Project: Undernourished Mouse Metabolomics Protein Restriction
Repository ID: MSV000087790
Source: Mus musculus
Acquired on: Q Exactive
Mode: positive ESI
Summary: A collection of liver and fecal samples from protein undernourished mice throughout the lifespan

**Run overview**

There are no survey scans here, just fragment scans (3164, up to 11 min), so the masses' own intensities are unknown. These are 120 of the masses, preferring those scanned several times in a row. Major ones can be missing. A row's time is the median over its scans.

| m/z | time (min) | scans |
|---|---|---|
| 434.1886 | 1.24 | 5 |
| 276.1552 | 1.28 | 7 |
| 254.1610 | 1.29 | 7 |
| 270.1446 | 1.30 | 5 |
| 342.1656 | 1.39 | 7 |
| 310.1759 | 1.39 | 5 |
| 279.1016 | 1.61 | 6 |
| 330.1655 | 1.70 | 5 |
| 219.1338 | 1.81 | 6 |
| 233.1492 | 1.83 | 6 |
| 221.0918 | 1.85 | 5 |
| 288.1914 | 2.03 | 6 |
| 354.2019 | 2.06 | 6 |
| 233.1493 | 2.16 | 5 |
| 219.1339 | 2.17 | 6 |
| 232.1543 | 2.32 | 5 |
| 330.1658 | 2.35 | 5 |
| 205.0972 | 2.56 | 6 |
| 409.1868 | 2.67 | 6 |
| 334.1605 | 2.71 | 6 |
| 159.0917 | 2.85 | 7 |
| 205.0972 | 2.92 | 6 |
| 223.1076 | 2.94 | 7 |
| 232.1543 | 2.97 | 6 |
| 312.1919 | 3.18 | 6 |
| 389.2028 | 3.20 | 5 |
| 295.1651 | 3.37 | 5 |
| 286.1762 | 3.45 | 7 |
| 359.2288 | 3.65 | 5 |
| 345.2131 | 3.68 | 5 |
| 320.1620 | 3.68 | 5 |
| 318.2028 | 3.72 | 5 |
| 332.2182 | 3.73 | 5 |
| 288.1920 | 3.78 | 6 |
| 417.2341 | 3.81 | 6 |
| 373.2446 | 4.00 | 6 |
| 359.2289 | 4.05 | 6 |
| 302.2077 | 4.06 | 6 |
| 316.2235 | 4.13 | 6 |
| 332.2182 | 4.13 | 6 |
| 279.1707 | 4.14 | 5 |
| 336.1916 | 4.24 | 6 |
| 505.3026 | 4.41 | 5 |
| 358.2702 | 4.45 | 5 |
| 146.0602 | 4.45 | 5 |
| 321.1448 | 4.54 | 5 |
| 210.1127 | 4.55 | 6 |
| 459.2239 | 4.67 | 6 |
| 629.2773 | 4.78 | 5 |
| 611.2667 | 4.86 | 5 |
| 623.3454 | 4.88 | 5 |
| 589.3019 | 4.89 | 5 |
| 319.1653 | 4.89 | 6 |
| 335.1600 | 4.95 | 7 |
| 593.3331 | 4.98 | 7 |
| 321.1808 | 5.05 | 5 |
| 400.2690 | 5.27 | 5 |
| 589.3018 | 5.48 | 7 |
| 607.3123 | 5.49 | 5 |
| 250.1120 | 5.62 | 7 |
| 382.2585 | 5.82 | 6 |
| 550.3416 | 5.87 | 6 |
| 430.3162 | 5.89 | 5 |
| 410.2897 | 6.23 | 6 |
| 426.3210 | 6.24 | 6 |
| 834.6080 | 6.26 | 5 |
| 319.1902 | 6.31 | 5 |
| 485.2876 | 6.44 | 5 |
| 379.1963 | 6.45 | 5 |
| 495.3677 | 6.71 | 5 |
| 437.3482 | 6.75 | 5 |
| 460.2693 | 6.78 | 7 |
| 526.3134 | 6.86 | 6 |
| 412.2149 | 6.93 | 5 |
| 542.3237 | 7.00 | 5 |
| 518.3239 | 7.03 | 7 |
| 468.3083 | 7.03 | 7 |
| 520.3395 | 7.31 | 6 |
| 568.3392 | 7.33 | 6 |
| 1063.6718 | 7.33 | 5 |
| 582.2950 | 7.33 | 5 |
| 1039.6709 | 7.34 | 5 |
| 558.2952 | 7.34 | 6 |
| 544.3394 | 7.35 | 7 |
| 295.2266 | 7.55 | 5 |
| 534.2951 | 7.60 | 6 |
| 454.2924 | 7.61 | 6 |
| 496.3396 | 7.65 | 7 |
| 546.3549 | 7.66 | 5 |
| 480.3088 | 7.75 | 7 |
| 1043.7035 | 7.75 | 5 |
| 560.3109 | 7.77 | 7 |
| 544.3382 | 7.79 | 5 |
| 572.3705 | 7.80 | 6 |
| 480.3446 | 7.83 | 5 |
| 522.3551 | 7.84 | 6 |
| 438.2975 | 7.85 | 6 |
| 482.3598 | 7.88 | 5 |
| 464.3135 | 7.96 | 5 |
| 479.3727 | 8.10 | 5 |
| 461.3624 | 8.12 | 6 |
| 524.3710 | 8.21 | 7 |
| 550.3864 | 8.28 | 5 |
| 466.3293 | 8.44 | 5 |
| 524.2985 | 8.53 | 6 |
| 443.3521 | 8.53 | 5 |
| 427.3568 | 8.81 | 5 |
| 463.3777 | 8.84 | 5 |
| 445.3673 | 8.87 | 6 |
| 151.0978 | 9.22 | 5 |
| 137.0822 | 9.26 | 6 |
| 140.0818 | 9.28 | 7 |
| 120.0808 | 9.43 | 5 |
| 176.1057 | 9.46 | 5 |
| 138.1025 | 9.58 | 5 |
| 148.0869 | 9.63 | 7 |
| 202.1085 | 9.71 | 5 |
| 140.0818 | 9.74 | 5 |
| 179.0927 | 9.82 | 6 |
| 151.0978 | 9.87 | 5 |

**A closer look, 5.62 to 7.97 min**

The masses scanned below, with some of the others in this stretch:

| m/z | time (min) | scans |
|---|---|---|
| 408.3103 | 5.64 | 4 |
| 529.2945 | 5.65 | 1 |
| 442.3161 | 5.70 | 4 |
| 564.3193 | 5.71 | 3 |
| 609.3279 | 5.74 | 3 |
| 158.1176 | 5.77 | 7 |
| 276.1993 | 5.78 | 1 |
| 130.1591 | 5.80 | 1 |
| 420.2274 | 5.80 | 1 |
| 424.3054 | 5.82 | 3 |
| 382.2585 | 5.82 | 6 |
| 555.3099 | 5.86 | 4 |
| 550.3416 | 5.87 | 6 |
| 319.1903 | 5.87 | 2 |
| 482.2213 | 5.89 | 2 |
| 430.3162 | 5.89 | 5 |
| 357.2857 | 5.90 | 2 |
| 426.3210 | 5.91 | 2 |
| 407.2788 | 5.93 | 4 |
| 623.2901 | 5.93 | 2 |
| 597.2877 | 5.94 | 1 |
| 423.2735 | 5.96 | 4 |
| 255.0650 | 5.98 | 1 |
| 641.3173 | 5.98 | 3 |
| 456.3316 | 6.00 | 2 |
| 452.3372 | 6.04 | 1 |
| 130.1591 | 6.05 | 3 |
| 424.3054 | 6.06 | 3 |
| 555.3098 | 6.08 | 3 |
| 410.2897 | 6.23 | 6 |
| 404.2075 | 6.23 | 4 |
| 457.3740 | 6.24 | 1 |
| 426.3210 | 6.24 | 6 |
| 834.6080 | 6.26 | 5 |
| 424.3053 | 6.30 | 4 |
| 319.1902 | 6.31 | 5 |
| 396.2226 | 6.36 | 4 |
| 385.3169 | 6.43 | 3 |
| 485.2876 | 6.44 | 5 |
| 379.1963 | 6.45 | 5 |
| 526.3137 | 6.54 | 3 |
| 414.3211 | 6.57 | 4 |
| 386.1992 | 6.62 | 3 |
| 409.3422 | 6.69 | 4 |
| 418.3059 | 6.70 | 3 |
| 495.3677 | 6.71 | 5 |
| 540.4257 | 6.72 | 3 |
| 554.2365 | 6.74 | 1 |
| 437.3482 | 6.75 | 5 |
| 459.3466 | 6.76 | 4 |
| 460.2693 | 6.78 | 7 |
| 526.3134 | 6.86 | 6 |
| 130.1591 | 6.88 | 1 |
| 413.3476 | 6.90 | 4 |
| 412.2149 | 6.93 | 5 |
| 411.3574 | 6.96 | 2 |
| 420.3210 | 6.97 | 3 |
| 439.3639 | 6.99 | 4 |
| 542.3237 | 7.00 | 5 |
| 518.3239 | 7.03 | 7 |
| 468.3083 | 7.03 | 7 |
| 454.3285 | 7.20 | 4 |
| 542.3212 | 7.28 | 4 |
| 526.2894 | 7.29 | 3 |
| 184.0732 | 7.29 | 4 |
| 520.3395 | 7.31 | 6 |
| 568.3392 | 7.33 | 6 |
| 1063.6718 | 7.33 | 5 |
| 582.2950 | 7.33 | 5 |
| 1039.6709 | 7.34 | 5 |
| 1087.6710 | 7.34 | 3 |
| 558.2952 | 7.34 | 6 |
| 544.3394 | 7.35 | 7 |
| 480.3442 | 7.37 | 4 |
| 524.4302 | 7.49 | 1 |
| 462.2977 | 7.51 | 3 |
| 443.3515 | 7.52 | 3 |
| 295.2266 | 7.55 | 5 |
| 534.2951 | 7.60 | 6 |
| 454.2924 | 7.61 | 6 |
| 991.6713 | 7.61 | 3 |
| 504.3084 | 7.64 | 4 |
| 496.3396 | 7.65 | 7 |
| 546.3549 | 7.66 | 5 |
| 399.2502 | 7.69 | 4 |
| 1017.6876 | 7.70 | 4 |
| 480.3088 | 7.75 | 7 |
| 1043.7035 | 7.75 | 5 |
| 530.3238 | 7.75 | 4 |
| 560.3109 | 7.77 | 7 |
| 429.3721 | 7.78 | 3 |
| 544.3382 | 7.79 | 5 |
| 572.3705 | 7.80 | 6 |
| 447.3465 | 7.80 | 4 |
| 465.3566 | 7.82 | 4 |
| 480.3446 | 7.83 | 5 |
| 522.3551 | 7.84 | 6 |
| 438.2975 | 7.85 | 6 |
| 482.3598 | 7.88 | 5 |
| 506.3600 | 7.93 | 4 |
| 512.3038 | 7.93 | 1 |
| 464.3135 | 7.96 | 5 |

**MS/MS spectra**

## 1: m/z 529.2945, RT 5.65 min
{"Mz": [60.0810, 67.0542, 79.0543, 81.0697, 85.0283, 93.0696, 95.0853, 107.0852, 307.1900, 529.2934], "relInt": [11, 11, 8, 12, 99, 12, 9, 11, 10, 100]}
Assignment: By mass alone: 107.0852 C8H11+, 95.0853 C7H11+, 93.0696 C7H9+, 85.0283 C4H5O2+, 81.0697 C6H9+, 79.0543 C6H7+, 67.0542 C5H7+, 60.0810 C3H10N+. Ranked ion formulas (unconfirmed): C26H45N2O7S+ 0.29. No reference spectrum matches.

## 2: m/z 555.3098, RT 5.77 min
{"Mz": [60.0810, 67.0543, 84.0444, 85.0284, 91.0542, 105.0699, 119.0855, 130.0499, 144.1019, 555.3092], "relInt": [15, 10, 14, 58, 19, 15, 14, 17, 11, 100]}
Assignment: Ranked ion formulas (unconfirmed): C28H47N2O7S+ 0.68. Assuming C28H47N2O7S+: peaks explained: 144.1019 C7H14NO2+, 130.0499 C5H8NO3+, 119.0855 C9H11+, 105.0699 C8H9+, 91.0542 C7H7+, 85.0284 C4H5O2+, 84.0444 C4H6NO+, 67.0543 C5H7+, 60.0810 C3H10N+. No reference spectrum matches.

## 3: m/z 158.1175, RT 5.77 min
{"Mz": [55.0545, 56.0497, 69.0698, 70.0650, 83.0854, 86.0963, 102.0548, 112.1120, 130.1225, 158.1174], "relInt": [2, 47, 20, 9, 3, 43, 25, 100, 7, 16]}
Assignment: C8H16NO2+; most likely C8H15NO2 as [M+H]+. No structure assigned.
Ranked candidates for C8H15NO2 [M+H]+: 2-(ethenylamino)-4-methylpentanoic acid, C=CNC(CC(C)C)C(=O)O: 0.13 | 2-methyl-4-(2-methylpropyl)-1,3-oxazolidin-5-one, CC(C)CC1NC(C)OC1=O: 0.04 | other: 0.83
Fragment ions: 158.1174 C8H16NO2+ precursor | 130.1225 C7H16NO+ (loss of CO) | 112.1120 C7H14N+ (loss of CH2O2) | 102.0548 C4H8NO2+ (loss of C4H8) | 86.0963 C5H12N+ (loss of C3H4O2) | 70.0650 C4H8N+ (loss of C4H8O2) | 69.0698 C5H9+ (loss of C3H7NO2) | 56.0497 C3H6N+ (loss of C5H10O2)

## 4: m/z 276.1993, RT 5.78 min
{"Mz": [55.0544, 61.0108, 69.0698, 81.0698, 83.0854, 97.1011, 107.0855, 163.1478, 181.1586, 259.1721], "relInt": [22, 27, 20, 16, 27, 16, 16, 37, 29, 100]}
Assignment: Ion formula probably C14H30NO2S+. This scan alone may not settle the call.
Ranked candidates for C14H26O2S [M+NH4]+: CCCCCCCCCC1CC(=O)OCCS1 (in silico): 0.10 | other: 0.90
Fragment ions: 259.1721 C14H27O2S+ (loss of NH3) | 181.1586 C12H21O+ | 163.1478 C12H19+ | 107.0855 C8H11+ | 97.1011 C7H13+ (loss of C7H17NO2S) | 83.0854 C6H11+ (loss of C8H19NO2S) | 81.0698 C6H9+ | 69.0698 C5H9+ | 61.0108 C2H5S+ | 55.0544 C4H7+

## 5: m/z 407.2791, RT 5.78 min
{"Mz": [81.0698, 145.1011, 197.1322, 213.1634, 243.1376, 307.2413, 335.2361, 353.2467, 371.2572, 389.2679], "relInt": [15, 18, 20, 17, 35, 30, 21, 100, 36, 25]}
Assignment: Putatively 3-alpha-7-beta-12-keto (C24H38O5, [M+H]+): CC(CCC(=O)O)C1CCC2C3C(O)CC4CC(O)CCC4(C)C3CC(=O)C12C. Belongs to Lipids and lipid-like molecules / Steroids and steroid derivatives.
Fragment ions: 389.2679 C24H37O4+ (loss of H2O) | 371.2572 C24H35O3+ (loss of 2 H2O) | 353.2467 C24H33O2+ (loss of 3 H2O) | 335.2361 C24H31O+ | 307.2413 C23H31+ | 213.1634 C16H21+ (loss of C8H18O5) | 197.1322 C15H17+ | 145.1011 C11H13+ | 81.0698 C6H9+

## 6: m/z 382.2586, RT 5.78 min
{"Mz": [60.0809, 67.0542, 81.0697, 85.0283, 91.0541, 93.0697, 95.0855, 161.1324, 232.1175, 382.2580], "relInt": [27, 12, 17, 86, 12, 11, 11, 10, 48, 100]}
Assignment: Lipid: CAR 14:3;O (C21H35NO5, [M+H]+). The places of the oxygens and of any double bond are not determined.
Fragment ions: 382.2580 C21H36NO5+ precursor | 232.1175 C10H18NO5+ (loss of C11H18) | 161.1324 C12H17+ | 95.0855 C7H11+ | 93.0697 C7H9+ | 91.0541 C7H7+ | 85.0283 C4H5O2+ | 81.0697 C6H9+ | 67.0542 C5H7+ | 60.0809 C3H10N+

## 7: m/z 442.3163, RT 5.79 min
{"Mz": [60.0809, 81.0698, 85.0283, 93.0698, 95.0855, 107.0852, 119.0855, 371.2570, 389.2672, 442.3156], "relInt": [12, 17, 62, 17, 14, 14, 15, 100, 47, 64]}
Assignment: Fragments are those of a acylcarnitine. Mass fits CAR 17:2;O2, C24H43NO6, as [M+H]+.
Fragment ions: 442.3156 C24H44NO6+ precursor | 389.2672 C24H37O4+ (loss of 2 H2O + NH3) | 371.2570 C24H35O3+ | 119.0855 C9H11+ | 107.0852 C8H11+ | 95.0855 C7H11+ | 93.0698 C7H9+ | 85.0283 C4H5O2+ | 81.0698 C6H9+ | 60.0809 C3H10N+

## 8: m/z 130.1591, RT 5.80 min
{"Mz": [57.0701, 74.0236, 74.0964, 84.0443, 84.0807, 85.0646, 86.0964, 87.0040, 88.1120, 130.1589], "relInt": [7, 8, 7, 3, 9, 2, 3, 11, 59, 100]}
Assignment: Composition C8H20N+; not identified further. Likely class: Organonitrogen compounds.
Fragment ions: 130.1589 C8H20N+ precursor | 88.1120 C5H14N+ (loss of C3H6) | 86.0964 C5H12N+ (loss of C3H8) | 74.0964 C4H12N+ (loss of C4H8) | 57.0701 C4H9+ (loss of C4H11N)

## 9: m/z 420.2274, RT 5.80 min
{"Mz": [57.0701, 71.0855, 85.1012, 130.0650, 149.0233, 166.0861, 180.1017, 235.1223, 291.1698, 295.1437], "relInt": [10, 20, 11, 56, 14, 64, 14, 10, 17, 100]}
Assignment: Ranked ion formulas (unconfirmed): C25H30N3O3+ 0.51. If right, neutral C25H29N3O3, [M+H]+. Assuming C25H30N3O3+: peaks explained: 295.1437 C18H19N2O2+, 291.1698 C16H23N2O3+, 235.1223 C16H15N2+, 180.1017 C10H14NO2+, 166.0861 C9H12NO2+, 149.0233 C8H5O3+, 130.0650 C9H8N+, 85.1012 C6H13+, 71.0855 C5H11+, 57.0701 C4H9+. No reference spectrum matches.

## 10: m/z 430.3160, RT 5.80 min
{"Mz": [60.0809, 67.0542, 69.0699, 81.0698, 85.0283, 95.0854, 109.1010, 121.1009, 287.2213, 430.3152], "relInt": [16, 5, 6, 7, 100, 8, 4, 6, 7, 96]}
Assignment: Lipid: CAR 16:1;O2 (C23H43NO6, [M+H]+). The places of the oxygens and of any double bond are not determined.
Fragment ions: 430.3152 C23H44NO6+ precursor | 287.2213 C16H31O4+ (loss of C7H13NO2) | 121.1009 C9H13+ | 109.1010 C8H13+ | 95.0854 C7H11+ | 85.0283 C4H5O2+ | 81.0698 C6H9+ | 69.0699 C5H9+ | 67.0542 C5H7+ | 60.0809 C3H10N+

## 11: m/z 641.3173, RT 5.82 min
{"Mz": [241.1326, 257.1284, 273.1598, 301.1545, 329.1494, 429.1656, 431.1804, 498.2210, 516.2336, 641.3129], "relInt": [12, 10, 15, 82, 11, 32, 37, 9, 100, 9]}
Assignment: Ion formula probably C33H45N4O9+. Another ion of the same compound would help confirm this.
Fragment ions: 641.3129 C33H45N4O9+ precursor | 516.2336 C26H34N3O8+ (loss of C7H11NO) | 431.1804 C22H27N2O7+ | 429.1656 C22H25N2O7+ | 329.1494 C18H21N2O4+ | 301.1545 C17H21N2O3+ | 273.1598 C16H21N2O2+ | 257.1284 C15H17N2O2+ | 241.1326 C15H17N2O+

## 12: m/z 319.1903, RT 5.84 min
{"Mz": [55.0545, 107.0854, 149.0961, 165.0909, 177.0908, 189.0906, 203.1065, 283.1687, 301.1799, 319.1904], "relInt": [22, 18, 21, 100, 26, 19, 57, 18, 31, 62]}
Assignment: Composition C19H27O4+; not identified further.
Fragment ions: 319.1904 C19H27O4+ precursor | 301.1799 C19H25O3+ (loss of H2O) | 283.1687 C19H23O2+ (loss of 2 H2O) | 203.1065 C13H15O2+ (loss of C6H12O2) | 189.0906 C12H13O2+ (loss of C7H14O2) | 177.0908 C11H13O2+ (loss of C8H14O2) | 165.0909 C10H13O2+ (loss of C9H14O2) | 149.0961 C10H13O+ (loss of C9H14O3) | 107.0854 C8H11+ | 55.0545 C4H7+

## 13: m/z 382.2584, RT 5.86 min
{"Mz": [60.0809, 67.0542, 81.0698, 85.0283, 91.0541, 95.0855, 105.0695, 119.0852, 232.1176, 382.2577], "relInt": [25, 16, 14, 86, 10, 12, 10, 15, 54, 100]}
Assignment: [M+H]+ of CAR 14:3;O, C21H35NO5 (rule-based lipid annotation).
Fragment ions: 382.2577 C21H36NO5+ precursor | 232.1176 C10H18NO5+ (loss of C11H18) | 119.0852 C9H11+ | 105.0695 C8H9+ | 95.0855 C7H11+ | 91.0541 C7H7+ | 85.0283 C4H5O2+ | 81.0698 C6H9+ | 67.0542 C5H7+ | 60.0809 C3H10N+

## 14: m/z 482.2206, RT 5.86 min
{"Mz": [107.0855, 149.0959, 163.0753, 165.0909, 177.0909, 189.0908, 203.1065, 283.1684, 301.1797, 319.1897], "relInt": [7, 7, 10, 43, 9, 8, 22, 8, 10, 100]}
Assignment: Ranked ion formulas (unconfirmed): C24H36NO7S+ 0.77. Assuming C24H36NO7S+: peaks explained: 319.1897 C19H27O4+, 301.1797 C19H25O3+, 283.1684 C19H23O2+, 203.1065 C13H15O2+, 189.0908 C12H13O2+, 177.0909 C11H13O2+, 165.0909 C10H13O2+, 163.0753 C10H11O2+, 149.0959 C10H13O+, 107.0855 C8H11+. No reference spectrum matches.

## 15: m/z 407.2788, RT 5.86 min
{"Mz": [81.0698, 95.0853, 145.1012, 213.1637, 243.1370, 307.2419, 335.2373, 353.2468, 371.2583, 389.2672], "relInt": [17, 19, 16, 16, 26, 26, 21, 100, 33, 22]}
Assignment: Formula C24H38O5, ion [M+H]+. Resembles 3-alpha-7-beta-12-keto (CC(CCC(=O)O)C1CCC2C3C(O)CC4CC(O)CCC4(C)C3CC(=O)C12C) but not peak for peak; possibly an isomer. Class: Lipids and lipid-like molecules > Steroids and steroid derivatives.
Fragment ions: 389.2672 C24H37O4+ (loss of H2O) | 371.2583 C24H35O3+ (loss of 2 H2O) | 353.2468 C24H33O2+ (loss of 3 H2O) | 335.2373 C24H31O+ | 307.2419 C23H31+ | 213.1637 C16H21+ (loss of C8H18O5) | 145.1012 C11H13+ | 95.0853 C7H11+ | 81.0698 C6H9+

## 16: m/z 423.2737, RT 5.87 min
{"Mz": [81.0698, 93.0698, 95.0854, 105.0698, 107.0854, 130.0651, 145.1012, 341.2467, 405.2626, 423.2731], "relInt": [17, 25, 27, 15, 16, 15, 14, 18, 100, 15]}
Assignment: C24H39O6+; most likely C24H38O6 as [M+H]+. No structure assigned.
Fragment ions: 423.2731 C24H39O6+ precursor | 405.2626 C24H37O5+ (loss of H2O) | 341.2467 C23H33O2+ | 145.1012 C11H13+ | 107.0854 C8H11+ | 105.0698 C8H9+ | 95.0854 C7H11+ | 93.0698 C7H9+ | 81.0698 C6H9+

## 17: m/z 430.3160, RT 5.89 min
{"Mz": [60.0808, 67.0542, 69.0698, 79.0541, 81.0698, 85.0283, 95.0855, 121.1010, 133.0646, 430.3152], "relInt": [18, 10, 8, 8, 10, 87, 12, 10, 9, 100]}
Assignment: Level 3: CAR 16:1;O2 | C23H43NO6 | [M+H]+. The places of the oxygens and of any double bond are not determined.
Fragment ions: 430.3152 C23H44NO6+ precursor | 133.0646 C9H9O+ | 121.1010 C9H13+ | 95.0855 C7H11+ | 85.0283 C4H5O2+ | 81.0698 C6H9+ | 79.0541 C6H7+ | 69.0698 C5H9+ | 67.0542 C5H7+ | 60.0808 C3H10N+

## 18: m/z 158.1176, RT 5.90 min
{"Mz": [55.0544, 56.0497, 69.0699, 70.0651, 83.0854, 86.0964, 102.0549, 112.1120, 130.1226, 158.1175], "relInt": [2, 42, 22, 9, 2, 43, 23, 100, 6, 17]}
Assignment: C8H16NO2+; most likely C8H15NO2 as [M+H]+. No structure assigned.
Ranked candidates for C8H15NO2 [M+H]+: 2-(ethenylamino)-4-methylpentanoic acid, C=CNC(CC(C)C)C(=O)O: 0.13 | 2-methyl-4-(2-methylpropyl)-1,3-oxazolidin-5-one, CC(C)CC1NC(C)OC1=O: 0.04 | other: 0.83
Fragment ions: 158.1175 C8H16NO2+ precursor | 130.1226 C7H16NO+ (loss of CO) | 112.1120 C7H14N+ (loss of CH2O2) | 102.0549 C4H8NO2+ (loss of C4H8) | 86.0964 C5H12N+ (loss of C3H4O2) | 70.0651 C4H8N+ (loss of C4H8O2) | 69.0699 C5H9+ (loss of C3H7NO2) | 56.0497 C3H6N+ (loss of C5H10O2)

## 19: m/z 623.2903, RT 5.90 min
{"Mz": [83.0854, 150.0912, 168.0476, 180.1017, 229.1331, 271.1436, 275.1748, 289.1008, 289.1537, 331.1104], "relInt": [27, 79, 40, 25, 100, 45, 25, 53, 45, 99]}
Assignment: Ion formula probably C33H43N4O6S+.
Fragment ions: 289.1537 C16H21N2O3+ | 275.1748 C16H23N2O2+ | 229.1331 C14H17N2O+ | 180.1017 C10H14NO2+ | 168.0476 C8H10NOS+ | 150.0912 C9H12NO+ | 83.0854 C6H11+

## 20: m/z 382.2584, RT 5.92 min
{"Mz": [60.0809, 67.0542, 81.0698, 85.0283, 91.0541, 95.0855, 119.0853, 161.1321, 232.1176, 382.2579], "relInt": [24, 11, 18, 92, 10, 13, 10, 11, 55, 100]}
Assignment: [M+H]+ of CAR 14:3;O, C21H35NO5 (rule-based lipid annotation).
Fragment ions: 382.2579 C21H36NO5+ precursor | 232.1176 C10H18NO5+ (loss of C11H18) | 161.1321 C12H17+ | 119.0853 C9H11+ | 95.0855 C7H11+ | 91.0541 C7H7+ | 85.0283 C4H5O2+ | 81.0698 C6H9+ | 67.0542 C5H7+ | 60.0809 C3H10N+

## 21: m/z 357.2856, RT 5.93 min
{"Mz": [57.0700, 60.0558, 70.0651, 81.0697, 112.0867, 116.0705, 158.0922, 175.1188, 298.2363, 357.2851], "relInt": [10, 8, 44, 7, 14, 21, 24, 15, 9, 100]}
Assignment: Neutral formula C18H36N4O3 ([M+H]+); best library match Arg-C12:0, SMILES C(CCCCCC)CCCCC(=O)NC(CCCN=C(N)N)C(=O)O. Branching and double-bond position are not determined by this spectrum. Belongs to Organic acids and derivatives > Carboxylic acids and derivatives.
Fragment ions: 357.2851 C18H37N4O3+ precursor | 175.1188 C6H15N4O2+ (loss of C12H22O) | 158.0922 C6H12N3O2+ (loss of C12H25NO) | 116.0705 C5H10NO2+ | 112.0867 C5H10N3+ | 81.0697 C6H9+ | 70.0651 C4H8N+ | 57.0700 C4H9+

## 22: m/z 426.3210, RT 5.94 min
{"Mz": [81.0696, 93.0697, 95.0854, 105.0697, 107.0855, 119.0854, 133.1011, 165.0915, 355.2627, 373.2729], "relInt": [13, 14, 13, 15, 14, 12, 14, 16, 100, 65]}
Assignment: Composition C24H44NO5+; not identified further. Likely class: Steroids and steroid derivatives.
Fragment ions: 373.2729 C24H37O3+ (loss of 2 H2O + NH3) | 355.2627 C24H35O2+ | 165.0915 C10H13O2+ | 133.1011 C10H13+ | 119.0854 C9H11+ | 107.0855 C8H11+ | 105.0697 C8H9+ | 95.0854 C7H11+ | 93.0697 C7H9+ | 81.0696 C6H9+

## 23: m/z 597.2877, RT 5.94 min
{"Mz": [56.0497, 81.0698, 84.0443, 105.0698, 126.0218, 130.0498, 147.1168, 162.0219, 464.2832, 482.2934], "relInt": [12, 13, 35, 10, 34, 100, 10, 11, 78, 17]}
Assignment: [M+NH4]+ of C26H45NO9S2; probably Taurochenodeoxycholic acid 3-sulfate, CC(CCC(=O)NCCS(=O)(=O)O)C1CCC2C3C(O)CC4CC(OS(=O)(=O)O)CCC4(C)C3CCC12C or a near isomer.
Ranked candidates for C26H45NO9S2 [M+NH4]+: Taurochenodeoxycholic acid 3-sulfate, CC(CCC(=O)NCCS(=O)(=O)O)C1CCC2C3C(O)CC4CC(OS(=O)(=O)O)CCC4(C)C3CCC12C: 0.11 | Taurochenodeoxycholic acid 7-sulfate, CC(CCC(=O)NCCS(=O)(=O)O)C1CCC2C3C(OS(=O)(=O)O)CC4CC(O)CCC4(C)C3CCC12C: 0.05 | other: 0.84
Fragment ions: 162.0219 C5H8NO3S+ | 147.1168 C11H15+ | 130.0498 C5H8NO3+ | 126.0218 C2H8NO3S+ | 105.0698 C8H9+ | 84.0443 C4H6NO+ | 81.0698 C6H9+ | 56.0497 C3H6N+

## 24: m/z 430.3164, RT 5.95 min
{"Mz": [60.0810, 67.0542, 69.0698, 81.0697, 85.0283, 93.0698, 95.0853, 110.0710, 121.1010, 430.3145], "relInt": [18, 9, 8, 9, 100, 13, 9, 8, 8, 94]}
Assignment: [M+H]+ of CAR 16:1;O2, C23H43NO6 (rule-based lipid annotation). The places of the oxygens and of any double bond are not determined.
Fragment ions: 430.3145 C23H44NO6+ precursor | 121.1010 C9H13+ | 95.0853 C7H11+ | 93.0698 C7H9+ | 85.0283 C4H5O2+ | 81.0697 C6H9+ | 69.0698 C5H9+ | 67.0542 C5H7+ | 60.0810 C3H10N+

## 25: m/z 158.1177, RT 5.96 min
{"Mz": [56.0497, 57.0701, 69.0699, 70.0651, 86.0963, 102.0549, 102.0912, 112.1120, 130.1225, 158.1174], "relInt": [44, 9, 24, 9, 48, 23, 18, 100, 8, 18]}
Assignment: C8H16NO2+; most likely C8H15NO2 as [M+H]+. No structure assigned.
Ranked candidates for C8H15NO2 [M+H]+: 2-(ethenylamino)-4-methylpentanoic acid, C=CNC(CC(C)C)C(=O)O: 0.13 | 2-methyl-4-(2-methylpropyl)-1,3-oxazolidin-5-one, CC(C)CC1NC(C)OC1=O: 0.04 | other: 0.83
Fragment ions: 158.1174 C8H16NO2+ precursor | 130.1225 C7H16NO+ (loss of CO) | 112.1120 C7H14N+ (loss of CH2O2) | 102.0912 C5H12NO+ (loss of C3H4O) | 102.0549 C4H8NO2+ (loss of C4H8) | 86.0963 C5H12N+ (loss of C3H4O2) | 70.0651 C4H8N+ (loss of C4H8O2) | 69.0699 C5H9+ (loss of C3H7NO2) | 57.0701 C4H9+ (loss of C4H7NO2) | 56.0497 C3H6N+ (loss of C5H10O2)

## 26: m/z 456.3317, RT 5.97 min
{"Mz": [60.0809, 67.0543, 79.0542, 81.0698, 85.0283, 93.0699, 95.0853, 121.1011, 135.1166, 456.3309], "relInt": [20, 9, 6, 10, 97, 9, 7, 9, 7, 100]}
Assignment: [M+H]+ of CAR 18:2;O2, C25H45NO6 (rule-based lipid annotation).
Fragment ions: 456.3309 C25H46NO6+ precursor | 135.1166 C10H15+ | 121.1011 C9H13+ | 95.0853 C7H11+ | 93.0699 C7H9+ | 85.0283 C4H5O2+ | 81.0698 C6H9+ | 79.0542 C6H7+ | 67.0543 C5H7+ | 60.0809 C3H10N+

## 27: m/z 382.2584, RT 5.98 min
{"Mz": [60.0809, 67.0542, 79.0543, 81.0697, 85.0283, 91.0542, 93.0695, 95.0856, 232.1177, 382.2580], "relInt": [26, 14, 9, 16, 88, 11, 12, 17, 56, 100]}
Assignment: acylcarnitine; CAR 14:3;O; C21H35NO5; [M+H]+. Only the carbons, unsaturation and extra oxygens of the chain are known.
Fragment ions: 382.2580 C21H36NO5+ precursor | 232.1177 C10H18NO5+ (loss of C11H18) | 95.0856 C7H11+ | 93.0695 C7H9+ | 91.0542 C7H7+ | 85.0283 C4H5O2+ | 81.0697 C6H9+ | 79.0543 C6H7+ | 67.0542 C5H7+ | 60.0809 C3H10N+

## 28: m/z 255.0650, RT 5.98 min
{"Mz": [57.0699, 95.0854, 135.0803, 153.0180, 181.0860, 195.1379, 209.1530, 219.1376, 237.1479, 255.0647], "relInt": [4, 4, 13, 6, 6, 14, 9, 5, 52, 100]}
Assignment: Ion formula probably C15H11O4+. The call may need more than this one scan.

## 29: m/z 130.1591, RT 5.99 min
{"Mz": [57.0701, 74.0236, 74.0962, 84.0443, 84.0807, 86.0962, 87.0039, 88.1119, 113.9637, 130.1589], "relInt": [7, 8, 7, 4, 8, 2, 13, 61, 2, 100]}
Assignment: Composition C8H20N+; not identified further. Likely class: Organonitrogen compounds.
Fragment ions: 130.1589 C8H20N+ precursor | 88.1119 C5H14N+ (loss of C3H6) | 74.0962 C4H12N+ (loss of C4H8) | 57.0701 C4H9+ (loss of C4H11N)

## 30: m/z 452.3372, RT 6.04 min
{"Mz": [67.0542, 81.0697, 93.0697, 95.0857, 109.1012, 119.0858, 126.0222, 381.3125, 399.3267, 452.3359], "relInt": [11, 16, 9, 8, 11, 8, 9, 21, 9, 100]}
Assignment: Ion formula probably C26H46NO5+. This scan alone may not settle the call.
Fragment ions: 452.3359 C26H46NO5+ precursor | 119.0858 C9H11+ | 109.1012 C8H13+ | 95.0857 C7H11+ | 93.0697 C7H9+ | 81.0697 C6H9+ | 67.0542 C5H7+

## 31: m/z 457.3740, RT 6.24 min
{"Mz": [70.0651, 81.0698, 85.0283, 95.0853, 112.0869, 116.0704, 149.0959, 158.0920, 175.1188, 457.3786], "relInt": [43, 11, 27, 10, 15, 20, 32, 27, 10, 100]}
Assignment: By mass alone: 158.0920 C6H12N3O2+, 149.0959 C10H13O+, 116.0704 C5H10NO2+, 112.0869 C5H10N3+, 95.0853 C7H11+, 85.0283 C4H5O2+, 81.0698 C6H9+, 70.0651 C4H8N+. Ranked ion formulas (unconfirmed): C24H49N4O4+ 0.38. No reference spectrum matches.

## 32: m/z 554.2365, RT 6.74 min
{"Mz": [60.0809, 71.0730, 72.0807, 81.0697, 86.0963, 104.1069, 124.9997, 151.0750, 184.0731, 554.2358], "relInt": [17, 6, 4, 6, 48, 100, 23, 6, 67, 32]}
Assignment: Ranked ion formulas (unconfirmed): C23H41NO12P+ 0.80. If right, neutral C23H40NO12P, [M+H]+. Assuming C23H41NO12P+: peaks explained: 184.0731 C5H15NO4P+, 151.0750 C9H11O2+, 124.9997 C2H6O4P+, 104.1069 C5H14NO+, 86.0963 C5H12N+, 81.0697 C6H9+, 72.0807 C4H10N+, 60.0809 C3H10N+. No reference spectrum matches.

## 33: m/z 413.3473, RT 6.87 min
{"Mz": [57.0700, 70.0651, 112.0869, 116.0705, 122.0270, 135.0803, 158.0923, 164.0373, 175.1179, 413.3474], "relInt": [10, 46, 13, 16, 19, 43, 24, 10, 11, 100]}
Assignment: C22H44N4O3, [M+H]+: C16:0 N-Acyl Arginine or an isomer (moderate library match). CCCCCCCCCCCCCCCC(=O)NC(CCCN=C(N)N)C(=O)O Branching and double-bond position are not determined by this spectrum.
Fragment ions: 413.3474 C22H45N4O3+ precursor | 175.1179 C6H15N4O2+ | 158.0923 C6H12N3O2+ | 116.0705 C5H10NO2+ | 112.0869 C5H10N3+ | 70.0651 C4H8N+ | 57.0700 C4H9+

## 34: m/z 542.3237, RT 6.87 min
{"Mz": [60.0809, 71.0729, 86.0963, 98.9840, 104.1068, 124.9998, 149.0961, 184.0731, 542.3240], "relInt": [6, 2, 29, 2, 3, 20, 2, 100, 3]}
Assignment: LPC 20:5, C28H48NO7P, [M+H]+; lysophosphatidylcholine by its class-specific fragments.
Fragment ions: 542.3240 C28H49NO7P+ precursor | 184.0731 C5H15NO4P+ | 124.9998 C2H6O4P+ | 86.0963 C5H12N+ | 60.0809 C3H10N+

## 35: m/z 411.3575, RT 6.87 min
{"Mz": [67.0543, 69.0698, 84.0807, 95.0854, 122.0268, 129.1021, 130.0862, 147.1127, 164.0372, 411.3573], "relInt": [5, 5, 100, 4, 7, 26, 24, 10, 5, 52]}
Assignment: C24H47N2O3+; most likely C24H46N2O3 as [M+H]+. No structure assigned. Likely class: Carboxylic acids and derivatives.
Fragment ions: 411.3573 C24H47N2O3+ precursor | 147.1127 C6H15N2O2+ | 130.0862 C6H12NO2+ | 129.1021 C6H13N2O+ | 95.0854 C7H11+ | 84.0807 C5H10N+ | 69.0698 C5H9+ | 67.0543 C5H7+

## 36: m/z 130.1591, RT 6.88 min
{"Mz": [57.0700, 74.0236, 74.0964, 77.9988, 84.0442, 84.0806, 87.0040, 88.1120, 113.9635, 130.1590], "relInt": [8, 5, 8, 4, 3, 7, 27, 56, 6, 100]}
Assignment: Composition C8H20N+; not identified further. Likely class: Organonitrogen compounds.
Fragment ions: 130.1590 C8H20N+ precursor | 88.1120 C5H14N+ (loss of C3H6) | 74.0964 C4H12N+ (loss of C4H8) | 57.0700 C4H9+ (loss of C4H11N)

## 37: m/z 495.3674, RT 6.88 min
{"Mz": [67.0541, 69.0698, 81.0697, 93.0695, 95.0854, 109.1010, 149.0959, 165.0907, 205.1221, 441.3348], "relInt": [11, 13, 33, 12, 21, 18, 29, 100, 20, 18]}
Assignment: C29H51O6+; most likely C29H50O6 as [M+H]+. No structure assigned.
Fragment ions: 441.3348 C29H45O3+ (loss of 3 H2O) | 205.1221 C13H17O2+ | 165.0907 C10H13O2+ | 149.0959 C10H13O+ | 109.1010 C8H13+ | 95.0854 C7H11+ | 93.0695 C7H9+ | 81.0697 C6H9+ | 69.0698 C5H9+ | 67.0541 C5H7+

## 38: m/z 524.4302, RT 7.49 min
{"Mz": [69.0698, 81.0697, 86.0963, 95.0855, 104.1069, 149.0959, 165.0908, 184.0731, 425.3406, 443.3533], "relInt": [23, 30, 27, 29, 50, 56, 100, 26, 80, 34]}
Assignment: Ion formula probably C31H58NO5+.
Fragment ions: 425.3406 C29H45O2+ | 165.0908 C10H13O2+ | 149.0959 C10H13O+ | 95.0855 C7H11+ | 81.0697 C6H9+ | 69.0698 C5H9+

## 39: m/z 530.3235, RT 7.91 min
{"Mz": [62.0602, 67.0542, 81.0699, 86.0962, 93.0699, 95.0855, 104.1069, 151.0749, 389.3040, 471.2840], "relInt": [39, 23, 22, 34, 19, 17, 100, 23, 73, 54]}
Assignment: Tentatively the lipid LPE 22:4 (C27H48NO7P, [M+H]+).
Fragment ions: 389.3040 C25H41O3+ (loss of C2H8NO4P) | 151.0749 C9H11O2+ | 104.1069 C5H14NO+ | 95.0855 C7H11+ | 93.0699 C7H9+ | 86.0962 C5H12N+ | 81.0699 C6H9+ | 67.0542 C5H7+ | 62.0602 C2H8NO+

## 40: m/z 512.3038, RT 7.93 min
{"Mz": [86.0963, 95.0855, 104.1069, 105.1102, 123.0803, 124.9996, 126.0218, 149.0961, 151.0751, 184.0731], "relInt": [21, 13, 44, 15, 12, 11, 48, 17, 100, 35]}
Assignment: By mass alone: 149.0961 C10H13O+, 123.0803 C8H11O+, 104.1069 C5H14NO+, 95.0855 C7H11+, 86.0963 C5H12N+. No confident formula. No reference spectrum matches.

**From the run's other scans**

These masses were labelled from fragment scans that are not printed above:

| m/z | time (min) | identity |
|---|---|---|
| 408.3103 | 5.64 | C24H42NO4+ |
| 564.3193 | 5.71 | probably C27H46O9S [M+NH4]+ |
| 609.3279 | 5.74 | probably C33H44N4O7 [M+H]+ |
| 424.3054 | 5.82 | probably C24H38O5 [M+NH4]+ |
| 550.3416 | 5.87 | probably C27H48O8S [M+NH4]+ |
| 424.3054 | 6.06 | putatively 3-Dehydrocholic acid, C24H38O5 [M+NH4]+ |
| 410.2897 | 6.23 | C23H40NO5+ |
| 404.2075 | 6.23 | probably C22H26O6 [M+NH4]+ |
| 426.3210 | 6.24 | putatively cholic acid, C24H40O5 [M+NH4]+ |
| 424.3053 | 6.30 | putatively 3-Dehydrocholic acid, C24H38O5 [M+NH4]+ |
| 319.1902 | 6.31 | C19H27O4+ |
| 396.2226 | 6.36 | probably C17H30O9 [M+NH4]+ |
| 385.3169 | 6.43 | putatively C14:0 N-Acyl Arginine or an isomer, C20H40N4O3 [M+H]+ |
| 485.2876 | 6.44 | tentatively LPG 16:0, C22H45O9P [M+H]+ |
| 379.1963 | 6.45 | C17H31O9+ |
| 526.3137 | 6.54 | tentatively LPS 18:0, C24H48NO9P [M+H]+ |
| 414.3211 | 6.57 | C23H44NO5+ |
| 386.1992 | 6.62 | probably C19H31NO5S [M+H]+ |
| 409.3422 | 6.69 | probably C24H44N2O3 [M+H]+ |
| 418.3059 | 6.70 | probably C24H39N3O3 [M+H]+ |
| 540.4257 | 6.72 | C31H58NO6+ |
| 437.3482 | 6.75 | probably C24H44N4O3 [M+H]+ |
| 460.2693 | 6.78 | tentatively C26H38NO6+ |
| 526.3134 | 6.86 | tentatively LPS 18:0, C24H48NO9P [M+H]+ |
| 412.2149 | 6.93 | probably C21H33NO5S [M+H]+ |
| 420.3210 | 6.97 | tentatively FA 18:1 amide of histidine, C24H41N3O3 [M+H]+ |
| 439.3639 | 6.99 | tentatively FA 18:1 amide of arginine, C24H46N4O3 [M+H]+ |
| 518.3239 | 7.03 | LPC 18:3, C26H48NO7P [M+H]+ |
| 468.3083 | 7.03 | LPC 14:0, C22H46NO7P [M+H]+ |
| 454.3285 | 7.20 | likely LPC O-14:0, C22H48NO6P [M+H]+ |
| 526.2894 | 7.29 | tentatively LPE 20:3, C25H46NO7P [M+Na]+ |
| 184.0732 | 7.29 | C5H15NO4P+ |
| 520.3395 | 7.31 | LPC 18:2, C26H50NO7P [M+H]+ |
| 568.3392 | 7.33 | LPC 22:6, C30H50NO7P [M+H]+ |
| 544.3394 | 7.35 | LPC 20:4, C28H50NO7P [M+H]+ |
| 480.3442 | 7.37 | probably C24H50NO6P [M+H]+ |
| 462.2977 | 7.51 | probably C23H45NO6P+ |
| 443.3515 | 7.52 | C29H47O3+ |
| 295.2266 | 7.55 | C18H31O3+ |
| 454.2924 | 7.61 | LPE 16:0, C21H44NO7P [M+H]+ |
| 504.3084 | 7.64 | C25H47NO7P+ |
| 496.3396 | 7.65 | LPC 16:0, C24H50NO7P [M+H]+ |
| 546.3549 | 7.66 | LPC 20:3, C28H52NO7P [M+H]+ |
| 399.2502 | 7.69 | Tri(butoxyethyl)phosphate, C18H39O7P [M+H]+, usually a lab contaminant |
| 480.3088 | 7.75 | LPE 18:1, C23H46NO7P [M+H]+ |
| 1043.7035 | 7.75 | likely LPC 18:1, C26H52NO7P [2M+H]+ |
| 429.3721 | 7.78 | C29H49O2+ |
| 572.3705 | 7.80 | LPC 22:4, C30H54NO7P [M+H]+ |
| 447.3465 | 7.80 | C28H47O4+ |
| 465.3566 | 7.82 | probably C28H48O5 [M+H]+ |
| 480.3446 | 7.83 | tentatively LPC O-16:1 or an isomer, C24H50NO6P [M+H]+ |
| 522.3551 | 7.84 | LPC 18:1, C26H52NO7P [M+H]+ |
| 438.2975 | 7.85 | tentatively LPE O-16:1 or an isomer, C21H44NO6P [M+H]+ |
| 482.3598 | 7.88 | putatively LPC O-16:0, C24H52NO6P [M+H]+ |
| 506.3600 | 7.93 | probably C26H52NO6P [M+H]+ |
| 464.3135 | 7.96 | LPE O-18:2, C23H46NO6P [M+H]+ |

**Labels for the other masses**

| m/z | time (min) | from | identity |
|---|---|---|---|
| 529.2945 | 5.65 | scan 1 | not assigned |
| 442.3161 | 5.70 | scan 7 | CAR 17:2;O2, C24H43NO6 [M+H]+ |
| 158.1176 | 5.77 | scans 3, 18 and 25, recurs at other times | probably C8H15NO2 [M+H]+ (perhaps background, or a peak's tail) |
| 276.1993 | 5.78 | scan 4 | tentatively C14H30NO2S+ |
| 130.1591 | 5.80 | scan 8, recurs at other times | C8H20N+ (perhaps background, or a peak's tail) |
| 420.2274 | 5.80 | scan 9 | not assigned |
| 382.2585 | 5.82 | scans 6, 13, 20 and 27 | CAR 14:3;O, C21H35NO5 [M+H]+ |
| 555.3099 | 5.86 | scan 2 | not assigned |
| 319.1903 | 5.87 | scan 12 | C19H27O4+ |
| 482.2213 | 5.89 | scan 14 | not assigned |
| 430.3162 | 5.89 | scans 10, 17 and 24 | CAR 16:1;O2, C23H43NO6 [M+H]+ |
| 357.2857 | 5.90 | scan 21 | putatively Arg-C12:0 or an isomer, C18H36N4O3 [M+H]+ |
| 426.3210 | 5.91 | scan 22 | C24H44NO5+ |
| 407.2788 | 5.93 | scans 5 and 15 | putatively 3-alpha-7-beta-12-keto, C24H38O5 [M+H]+ |
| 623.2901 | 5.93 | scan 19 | tentatively C33H43N4O6S+ |
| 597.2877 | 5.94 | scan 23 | likely Taurochenodeoxycholic acid 3-sulfate or an isomer, C26H45NO9S2 [M+NH4]+ |
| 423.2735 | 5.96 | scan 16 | probably C24H38O6 [M+H]+ |
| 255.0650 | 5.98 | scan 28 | tentatively C15H11O4+ |
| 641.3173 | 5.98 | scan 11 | tentatively C33H45N4O9+ |
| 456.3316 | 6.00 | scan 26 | CAR 18:2;O2, C25H45NO6 [M+H]+ |
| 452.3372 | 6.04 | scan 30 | tentatively C26H46NO5+ |
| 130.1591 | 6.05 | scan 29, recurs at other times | C8H20N+ (perhaps background, or a peak's tail) |
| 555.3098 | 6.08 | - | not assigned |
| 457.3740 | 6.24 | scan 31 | not assigned |
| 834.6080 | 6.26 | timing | probably [2M+NH4]+ of the molecule that gives 426.3210 (putatively cholic acid) |
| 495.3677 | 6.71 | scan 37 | probably C29H50O6 [M+H]+ |
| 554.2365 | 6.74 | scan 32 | not assigned |
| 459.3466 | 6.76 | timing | probably [M+H-2H2O]+ of the molecule that gives 495.3677 (C29H50O6) |
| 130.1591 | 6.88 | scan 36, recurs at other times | C8H20N+ (perhaps background, or a peak's tail) |
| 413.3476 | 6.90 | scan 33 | tentatively C16:0 N-Acyl Arginine or an isomer, C22H44N4O3 [M+H]+ |
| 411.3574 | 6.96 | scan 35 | probably C24H46N2O3 [M+H]+ |
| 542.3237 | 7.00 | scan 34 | LPC 20:5, C28H48NO7P [M+H]+ |
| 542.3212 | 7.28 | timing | probably [M+Na]+ of the molecule that gives 520.3395 (LPC 18:2) |
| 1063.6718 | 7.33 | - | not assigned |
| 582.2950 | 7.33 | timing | probably [M+K]+ of the molecule that gives 544.3394 (LPC 20:4) |
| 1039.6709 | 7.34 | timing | probably [2M+H]+ of the molecule that gives 520.3395 (LPC 18:2) |
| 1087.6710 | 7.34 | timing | probably [2M+H]+ of the molecule that gives 544.3394 (LPC 20:4) |
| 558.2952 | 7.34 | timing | probably [M+K]+ of the molecule that gives 520.3395 (LPC 18:2) |
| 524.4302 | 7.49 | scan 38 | tentatively C31H58NO5+ |
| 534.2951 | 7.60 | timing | probably [M+K]+ of the molecule that gives 496.3396 (LPC 16:0) |
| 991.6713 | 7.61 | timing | probably [2M+H]+ of the molecule that gives 496.3396 (LPC 16:0) |
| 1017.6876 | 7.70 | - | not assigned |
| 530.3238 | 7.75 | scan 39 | tentatively LPE 22:4, C27H48NO7P [M+H]+ |
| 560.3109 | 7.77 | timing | probably [M+K]+ of the molecule that gives 522.3551 (LPC 18:1) |
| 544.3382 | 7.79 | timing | probably [M+Na]+ of the molecule that gives 522.3551 (LPC 18:1) |
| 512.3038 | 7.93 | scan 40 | not assigned |

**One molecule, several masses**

- At 6.24 min, 2 masses probably come from one molecule, putatively cholic acid (C24H40O5): 426.3210 [M+NH4]+ and 834.6080 [2M+NH4]+.
- At 6.71 min, 2 masses probably come from one molecule, C29H50O6: 495.3677 [M+H]+ and 459.3466 [M+H-2H2O]+.
- At 7.31 min, 4 masses probably come from one molecule, LPC 18:2 (C26H50NO7P): 520.3395 [M+H]+, 542.3212 [M+Na]+, 558.2952 [M+K]+ and 1039.6709 [2M+H]+.
- At 7.35 min, 3 masses probably come from one molecule, LPC 20:4 (C28H50NO7P): 544.3394 [M+H]+, 582.2950 [M+K]+ and 1087.6710 [2M+H]+.
- At 7.65 min, 3 masses probably come from one molecule, LPC 16:0 (C24H50NO7P): 496.3396 [M+H]+, 534.2951 [M+K]+ and 991.6713 [2M+H]+.
- At 7.84 min, 3 masses probably come from one molecule, LPC 18:1 (C26H52NO7P): 522.3551 [M+H]+, 544.3382 [M+Na]+ and 560.3109 [M+K]+.